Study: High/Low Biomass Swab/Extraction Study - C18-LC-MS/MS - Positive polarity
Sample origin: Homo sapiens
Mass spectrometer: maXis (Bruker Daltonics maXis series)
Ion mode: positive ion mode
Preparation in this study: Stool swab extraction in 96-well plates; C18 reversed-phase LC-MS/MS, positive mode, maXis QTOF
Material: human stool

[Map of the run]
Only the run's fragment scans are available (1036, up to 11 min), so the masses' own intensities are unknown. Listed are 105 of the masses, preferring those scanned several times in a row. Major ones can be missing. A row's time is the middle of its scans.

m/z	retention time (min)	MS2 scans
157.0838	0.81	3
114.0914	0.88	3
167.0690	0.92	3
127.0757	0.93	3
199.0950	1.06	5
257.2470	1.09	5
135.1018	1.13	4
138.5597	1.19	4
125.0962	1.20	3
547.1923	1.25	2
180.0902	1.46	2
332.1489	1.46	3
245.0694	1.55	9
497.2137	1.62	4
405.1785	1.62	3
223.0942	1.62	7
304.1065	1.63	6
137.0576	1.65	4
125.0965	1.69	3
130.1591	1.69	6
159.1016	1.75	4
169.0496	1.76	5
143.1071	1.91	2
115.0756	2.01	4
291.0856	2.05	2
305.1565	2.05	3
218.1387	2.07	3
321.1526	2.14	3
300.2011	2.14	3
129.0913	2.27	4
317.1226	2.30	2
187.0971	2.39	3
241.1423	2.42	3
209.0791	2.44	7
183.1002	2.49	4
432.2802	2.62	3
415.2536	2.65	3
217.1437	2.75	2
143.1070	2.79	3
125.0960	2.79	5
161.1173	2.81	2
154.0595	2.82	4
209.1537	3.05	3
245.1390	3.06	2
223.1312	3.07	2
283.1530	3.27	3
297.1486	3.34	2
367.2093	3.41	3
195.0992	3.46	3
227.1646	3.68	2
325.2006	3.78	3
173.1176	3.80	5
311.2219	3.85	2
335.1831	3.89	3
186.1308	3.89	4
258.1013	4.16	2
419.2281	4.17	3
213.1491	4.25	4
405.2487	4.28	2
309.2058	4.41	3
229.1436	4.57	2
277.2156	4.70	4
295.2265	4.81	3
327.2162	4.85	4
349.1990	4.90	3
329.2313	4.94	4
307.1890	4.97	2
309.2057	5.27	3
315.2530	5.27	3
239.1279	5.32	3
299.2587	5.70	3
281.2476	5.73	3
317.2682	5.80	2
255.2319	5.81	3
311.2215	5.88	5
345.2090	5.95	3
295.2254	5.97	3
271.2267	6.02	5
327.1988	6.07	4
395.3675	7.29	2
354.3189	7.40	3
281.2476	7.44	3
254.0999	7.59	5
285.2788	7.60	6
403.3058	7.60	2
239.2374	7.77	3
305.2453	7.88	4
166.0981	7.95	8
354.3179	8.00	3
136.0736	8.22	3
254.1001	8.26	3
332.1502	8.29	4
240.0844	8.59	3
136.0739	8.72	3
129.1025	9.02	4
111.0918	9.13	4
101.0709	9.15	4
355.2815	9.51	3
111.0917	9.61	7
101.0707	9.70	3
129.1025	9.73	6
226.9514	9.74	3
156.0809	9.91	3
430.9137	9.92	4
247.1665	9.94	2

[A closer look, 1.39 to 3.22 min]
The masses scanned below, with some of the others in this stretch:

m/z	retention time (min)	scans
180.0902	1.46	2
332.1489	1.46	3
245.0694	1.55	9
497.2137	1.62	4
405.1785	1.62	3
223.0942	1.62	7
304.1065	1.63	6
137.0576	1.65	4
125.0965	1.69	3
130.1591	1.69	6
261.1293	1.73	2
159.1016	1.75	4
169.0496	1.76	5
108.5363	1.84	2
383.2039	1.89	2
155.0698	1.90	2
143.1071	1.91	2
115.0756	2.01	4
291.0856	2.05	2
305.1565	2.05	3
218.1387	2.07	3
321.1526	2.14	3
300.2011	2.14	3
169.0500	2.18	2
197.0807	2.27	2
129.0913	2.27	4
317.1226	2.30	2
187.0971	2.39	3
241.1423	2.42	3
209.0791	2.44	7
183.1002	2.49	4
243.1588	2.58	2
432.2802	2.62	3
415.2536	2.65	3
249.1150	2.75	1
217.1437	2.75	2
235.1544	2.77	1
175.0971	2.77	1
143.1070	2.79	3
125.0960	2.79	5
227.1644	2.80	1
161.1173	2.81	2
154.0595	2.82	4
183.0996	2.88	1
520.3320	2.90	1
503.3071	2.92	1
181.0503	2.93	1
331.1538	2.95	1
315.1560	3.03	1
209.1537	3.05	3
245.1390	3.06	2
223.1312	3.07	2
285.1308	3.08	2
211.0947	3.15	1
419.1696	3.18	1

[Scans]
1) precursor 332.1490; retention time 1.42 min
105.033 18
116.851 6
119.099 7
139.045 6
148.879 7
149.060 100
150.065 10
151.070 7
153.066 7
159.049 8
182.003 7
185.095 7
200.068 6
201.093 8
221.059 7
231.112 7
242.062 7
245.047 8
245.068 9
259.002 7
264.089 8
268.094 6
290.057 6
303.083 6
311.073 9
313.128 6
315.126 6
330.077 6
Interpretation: Tentative composition C18H22NO5+.

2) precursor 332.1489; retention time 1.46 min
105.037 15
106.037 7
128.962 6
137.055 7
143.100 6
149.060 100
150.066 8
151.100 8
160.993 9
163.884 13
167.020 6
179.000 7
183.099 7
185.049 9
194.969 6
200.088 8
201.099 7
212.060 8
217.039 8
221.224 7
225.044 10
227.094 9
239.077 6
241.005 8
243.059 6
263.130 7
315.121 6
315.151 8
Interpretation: Tentative composition C18H22NO5+.

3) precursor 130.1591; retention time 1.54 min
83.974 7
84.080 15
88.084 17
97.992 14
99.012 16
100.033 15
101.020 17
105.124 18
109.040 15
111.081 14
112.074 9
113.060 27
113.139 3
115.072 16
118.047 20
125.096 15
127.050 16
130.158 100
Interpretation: Tentative composition C8H20N+. Much of the strong signal is not assigned to this ion.

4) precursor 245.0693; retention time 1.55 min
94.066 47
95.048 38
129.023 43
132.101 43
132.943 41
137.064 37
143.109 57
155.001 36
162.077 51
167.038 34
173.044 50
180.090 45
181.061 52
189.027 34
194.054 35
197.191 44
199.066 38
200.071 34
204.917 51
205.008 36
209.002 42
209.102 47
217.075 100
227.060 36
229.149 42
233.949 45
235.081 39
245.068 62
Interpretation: Mass differences fit H2O to 227.060, CO to 217.075. Small ions: 94.066 C6H8N+.

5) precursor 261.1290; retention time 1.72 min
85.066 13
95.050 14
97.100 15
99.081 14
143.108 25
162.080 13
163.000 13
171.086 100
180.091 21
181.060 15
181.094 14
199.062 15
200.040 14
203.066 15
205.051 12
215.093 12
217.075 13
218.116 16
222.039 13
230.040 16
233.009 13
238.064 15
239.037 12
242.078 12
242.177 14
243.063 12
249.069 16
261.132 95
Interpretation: Small ions: 97.100 C7H13+, 95.050 C6H7O+.

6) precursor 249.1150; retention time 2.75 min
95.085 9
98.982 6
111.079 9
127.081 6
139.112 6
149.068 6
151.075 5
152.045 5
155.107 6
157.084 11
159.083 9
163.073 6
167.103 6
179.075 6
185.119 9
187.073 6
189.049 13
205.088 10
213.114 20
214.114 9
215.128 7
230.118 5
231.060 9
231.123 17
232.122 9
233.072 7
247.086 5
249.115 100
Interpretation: The ion is C14H17O4+. A better scan would help confirm this.

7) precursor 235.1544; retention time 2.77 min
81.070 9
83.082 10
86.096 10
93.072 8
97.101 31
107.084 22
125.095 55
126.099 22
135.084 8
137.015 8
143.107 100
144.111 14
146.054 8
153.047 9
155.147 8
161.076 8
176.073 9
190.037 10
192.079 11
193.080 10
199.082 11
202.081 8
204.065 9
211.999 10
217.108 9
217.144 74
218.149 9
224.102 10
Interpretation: Tentative composition C11H23O5+. A better scan would help confirm this.

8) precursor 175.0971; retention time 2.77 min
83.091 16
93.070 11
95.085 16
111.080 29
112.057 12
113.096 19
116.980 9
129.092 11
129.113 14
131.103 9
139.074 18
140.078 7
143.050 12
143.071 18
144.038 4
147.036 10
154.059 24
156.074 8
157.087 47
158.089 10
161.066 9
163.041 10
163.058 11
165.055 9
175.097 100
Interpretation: Likely formula C8H14O4 ([M+H]+, ion C8H15O4+).

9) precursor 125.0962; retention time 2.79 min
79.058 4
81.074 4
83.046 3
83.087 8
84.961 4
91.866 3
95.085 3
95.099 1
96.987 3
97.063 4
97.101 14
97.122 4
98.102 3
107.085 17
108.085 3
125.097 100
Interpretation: The ion is C8H13O+. A better scan would help confirm this.
Possible structures for C8H12O [M+H]+ (probability):
- 2,5,5-trimethylcyclopent-2-en-1-one, CC1=CCC(C)(C)C1=O 0.04
- 2,3-Dimethyl-2-cyclohexen-1-one, CC1=C(C)C(=O)CCC1 0.03
- 3,5-dimethylhexa-2,4-dienal, CC(C)=CC(C)=CC=O 0.03
- CC1=C(C=O)C(C)CC1 (in silico) 0.03
- something else 0.87

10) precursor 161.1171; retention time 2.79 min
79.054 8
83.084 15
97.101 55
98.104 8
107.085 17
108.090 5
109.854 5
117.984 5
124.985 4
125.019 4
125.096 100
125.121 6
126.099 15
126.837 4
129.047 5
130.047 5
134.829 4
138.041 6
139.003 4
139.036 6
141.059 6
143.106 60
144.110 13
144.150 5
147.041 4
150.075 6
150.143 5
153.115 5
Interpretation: Likely formula C8H16O3 ([M+H]+, ion C8H17O3+). A better scan would help confirm this.
Possible structures for C8H16O3 [M+H]+ (probability):
- 3-Hydroxyoctanoic acid, CCCCCC(O)CC(=O)O 0.05
- 7-Hydroxyoctanoic acid, CC(O)CCCCCC(=O)O 0.05
- 6-(2-hydroxypropan-2-yl)oxan-3-ol, CC(C)(O)C1CCC(O)CO1 0.04
- something else 0.86

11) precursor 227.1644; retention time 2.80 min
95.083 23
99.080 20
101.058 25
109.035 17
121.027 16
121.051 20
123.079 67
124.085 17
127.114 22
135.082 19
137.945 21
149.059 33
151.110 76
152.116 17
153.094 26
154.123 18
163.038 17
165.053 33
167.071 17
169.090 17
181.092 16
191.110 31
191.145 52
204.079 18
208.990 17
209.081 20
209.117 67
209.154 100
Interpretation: The ion is C13H23O3+. Much of the strong signal is not assigned to this ion.

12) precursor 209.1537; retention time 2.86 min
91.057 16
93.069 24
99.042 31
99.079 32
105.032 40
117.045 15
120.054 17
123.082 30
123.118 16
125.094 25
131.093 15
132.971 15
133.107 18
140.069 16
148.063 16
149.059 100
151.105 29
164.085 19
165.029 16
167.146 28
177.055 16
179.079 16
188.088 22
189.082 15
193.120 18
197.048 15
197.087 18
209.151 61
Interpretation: Small ions: 123.118 C9H15+, 123.082 C8H11O+.

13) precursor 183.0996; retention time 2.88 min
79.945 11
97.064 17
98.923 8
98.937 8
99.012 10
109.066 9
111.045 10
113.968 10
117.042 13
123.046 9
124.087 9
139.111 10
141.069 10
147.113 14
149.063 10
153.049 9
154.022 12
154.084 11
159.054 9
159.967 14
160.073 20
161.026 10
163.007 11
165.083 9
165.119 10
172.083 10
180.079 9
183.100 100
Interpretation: Appears at about the same time as scan 10, and together they fit one molecule, C8H16O3, as [M+H]+ there and [M+Na]+ here. That would make the ion C8H16NaO3+.

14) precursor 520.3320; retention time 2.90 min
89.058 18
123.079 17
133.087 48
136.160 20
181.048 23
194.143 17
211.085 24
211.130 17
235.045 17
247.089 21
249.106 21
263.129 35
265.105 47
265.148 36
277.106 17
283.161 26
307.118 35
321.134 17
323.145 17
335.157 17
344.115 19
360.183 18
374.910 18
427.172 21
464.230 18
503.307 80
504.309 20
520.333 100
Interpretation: Tentative composition C22H50NO12+. A better scan would help confirm this.

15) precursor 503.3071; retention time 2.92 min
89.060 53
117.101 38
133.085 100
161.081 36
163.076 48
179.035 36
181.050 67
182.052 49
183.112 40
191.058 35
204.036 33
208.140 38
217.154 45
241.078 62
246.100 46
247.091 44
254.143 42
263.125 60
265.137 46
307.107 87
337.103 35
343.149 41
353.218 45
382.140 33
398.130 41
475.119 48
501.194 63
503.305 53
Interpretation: The ion is C22H47O12+. A better scan would help confirm this. Much of the strong signal is not assigned to this ion.

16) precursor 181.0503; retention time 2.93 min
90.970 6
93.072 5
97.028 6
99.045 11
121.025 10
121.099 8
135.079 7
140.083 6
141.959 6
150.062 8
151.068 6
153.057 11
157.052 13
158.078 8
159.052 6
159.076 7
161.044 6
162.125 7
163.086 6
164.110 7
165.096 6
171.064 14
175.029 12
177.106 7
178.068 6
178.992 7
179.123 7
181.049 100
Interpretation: Tentative composition C9H9O4+.

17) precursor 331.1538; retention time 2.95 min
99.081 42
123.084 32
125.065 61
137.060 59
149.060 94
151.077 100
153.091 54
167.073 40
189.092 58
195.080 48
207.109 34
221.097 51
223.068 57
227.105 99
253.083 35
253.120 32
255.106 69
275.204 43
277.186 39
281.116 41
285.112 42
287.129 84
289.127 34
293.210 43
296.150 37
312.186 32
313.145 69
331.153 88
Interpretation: Likely formula C19H22O5 ([M+H]+, ion C19H23O5+).

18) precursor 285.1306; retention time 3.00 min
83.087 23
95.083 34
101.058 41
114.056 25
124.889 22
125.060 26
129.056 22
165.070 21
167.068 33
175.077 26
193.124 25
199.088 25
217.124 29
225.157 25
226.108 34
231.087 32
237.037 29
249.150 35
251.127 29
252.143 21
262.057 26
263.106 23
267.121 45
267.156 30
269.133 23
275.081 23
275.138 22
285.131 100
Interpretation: The ion is C12H22NaO6+. Another ion of the same compound would help confirm this. Much of the strong signal is not assigned to this ion.

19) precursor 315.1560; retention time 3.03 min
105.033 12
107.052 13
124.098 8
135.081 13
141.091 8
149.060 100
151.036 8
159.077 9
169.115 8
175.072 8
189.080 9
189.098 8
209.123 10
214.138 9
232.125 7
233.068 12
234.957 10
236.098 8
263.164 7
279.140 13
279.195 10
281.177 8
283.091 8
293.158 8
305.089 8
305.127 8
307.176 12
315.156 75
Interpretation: Formula candidates: C14H23N2O6+ 0.09.

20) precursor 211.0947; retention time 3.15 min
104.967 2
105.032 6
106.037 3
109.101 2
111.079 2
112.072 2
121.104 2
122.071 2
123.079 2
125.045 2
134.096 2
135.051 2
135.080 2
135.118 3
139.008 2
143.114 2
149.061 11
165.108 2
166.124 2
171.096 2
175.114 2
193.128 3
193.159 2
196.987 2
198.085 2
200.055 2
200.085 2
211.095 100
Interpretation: Tentative composition C9H16NaO4+.

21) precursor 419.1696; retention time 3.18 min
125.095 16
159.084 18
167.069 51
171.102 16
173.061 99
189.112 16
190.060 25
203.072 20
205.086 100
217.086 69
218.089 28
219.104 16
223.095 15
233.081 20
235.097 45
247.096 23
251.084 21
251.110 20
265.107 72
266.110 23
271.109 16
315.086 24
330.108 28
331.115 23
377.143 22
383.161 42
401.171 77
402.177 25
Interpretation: [M+H]+ of C22H26O8; best candidate, uncertain: syringaresinol, COc1cc(C2OCC3C(c4cc(OC)c(O)c(OC)c4)OCC23)cc(OC)c1O.
Possible structures for C22H26O8 [M+H]+ (probability):
- syringaresinol, COc1cc(C2OCC3C(c4cc(OC)c(O)c(OC)c4)OCC23)cc(OC)c1O 0.56
- something else 0.44

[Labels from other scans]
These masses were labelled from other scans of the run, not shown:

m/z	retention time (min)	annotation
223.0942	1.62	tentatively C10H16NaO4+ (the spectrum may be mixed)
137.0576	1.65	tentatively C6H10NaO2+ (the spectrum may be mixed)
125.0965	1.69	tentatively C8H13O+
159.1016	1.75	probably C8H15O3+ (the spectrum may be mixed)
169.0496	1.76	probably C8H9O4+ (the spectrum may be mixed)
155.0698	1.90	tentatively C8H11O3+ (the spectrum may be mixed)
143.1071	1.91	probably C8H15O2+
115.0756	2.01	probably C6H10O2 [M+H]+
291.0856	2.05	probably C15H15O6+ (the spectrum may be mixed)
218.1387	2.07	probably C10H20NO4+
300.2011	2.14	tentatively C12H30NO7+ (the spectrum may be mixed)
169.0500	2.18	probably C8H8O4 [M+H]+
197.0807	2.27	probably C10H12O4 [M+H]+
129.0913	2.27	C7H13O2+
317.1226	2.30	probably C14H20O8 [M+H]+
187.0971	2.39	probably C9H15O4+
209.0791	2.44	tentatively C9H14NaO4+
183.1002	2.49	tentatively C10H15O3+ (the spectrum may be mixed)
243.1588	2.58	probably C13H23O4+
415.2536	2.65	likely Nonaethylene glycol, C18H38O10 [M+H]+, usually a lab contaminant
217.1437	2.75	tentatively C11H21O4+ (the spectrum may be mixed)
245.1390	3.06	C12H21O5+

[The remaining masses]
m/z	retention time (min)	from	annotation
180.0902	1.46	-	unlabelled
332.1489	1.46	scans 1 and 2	tentatively C18H22NO5+
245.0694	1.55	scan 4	unlabelled
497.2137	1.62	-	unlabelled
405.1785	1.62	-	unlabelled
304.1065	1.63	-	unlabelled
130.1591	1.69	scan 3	tentatively C8H20N+ (the spectrum may be mixed)
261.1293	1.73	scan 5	unlabelled
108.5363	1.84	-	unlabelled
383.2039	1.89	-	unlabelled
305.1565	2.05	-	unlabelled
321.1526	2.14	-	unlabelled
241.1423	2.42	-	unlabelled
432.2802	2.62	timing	probably [M+NH4]+ of the molecule that gives 415.2536 (likely Nonaethylene glycol), usually a lab contaminant
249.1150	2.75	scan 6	probably C14H17O4+
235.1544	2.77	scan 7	tentatively C11H23O5+
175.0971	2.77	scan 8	probably C8H14O4 [M+H]+
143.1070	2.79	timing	probably [M+H-H2O]+ of the molecule that gives 161.1173 (C8H16O3)
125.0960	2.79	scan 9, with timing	probably [M+H-2H2O]+ of the molecule that gives 161.1173 (C8H16O3)
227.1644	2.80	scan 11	probably C13H23O3+ (the spectrum may be mixed)
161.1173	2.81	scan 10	probably C8H16O3 [M+H]+
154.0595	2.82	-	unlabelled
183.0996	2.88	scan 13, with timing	probably [M+Na]+ of the molecule that gives 161.1173 (C8H16O3)
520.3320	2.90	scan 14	tentatively C22H50NO12+
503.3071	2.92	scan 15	probably C22H47O12+ (the spectrum may be mixed)
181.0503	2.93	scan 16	tentatively C9H9O4+
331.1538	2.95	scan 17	probably C19H22O5 [M+H]+
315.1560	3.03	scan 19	unlabelled
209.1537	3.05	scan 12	unlabelled
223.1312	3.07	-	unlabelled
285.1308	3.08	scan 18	probably C12H22NaO6+ (the spectrum may be mixed)
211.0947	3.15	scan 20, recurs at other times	tentatively C9H16NaO4+ (perhaps background, or a peak's tail)
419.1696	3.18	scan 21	tentatively syringaresinol, C22H26O8 [M+H]+

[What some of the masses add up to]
- At 2.65 min, 2 masses probably come from one molecule, likely Nonaethylene glycol (C18H38O10), usually a lab contaminant: 415.2536 [M+H]+ and 432.2802 [M+NH4]+.
- At 2.81 min, 4 masses probably come from one molecule, C8H16O3: 161.1173 [M+H]+, 183.0996 [M+Na]+, 143.1070 [M+H-H2O]+ and 125.0960 [M+H-2H2O]+.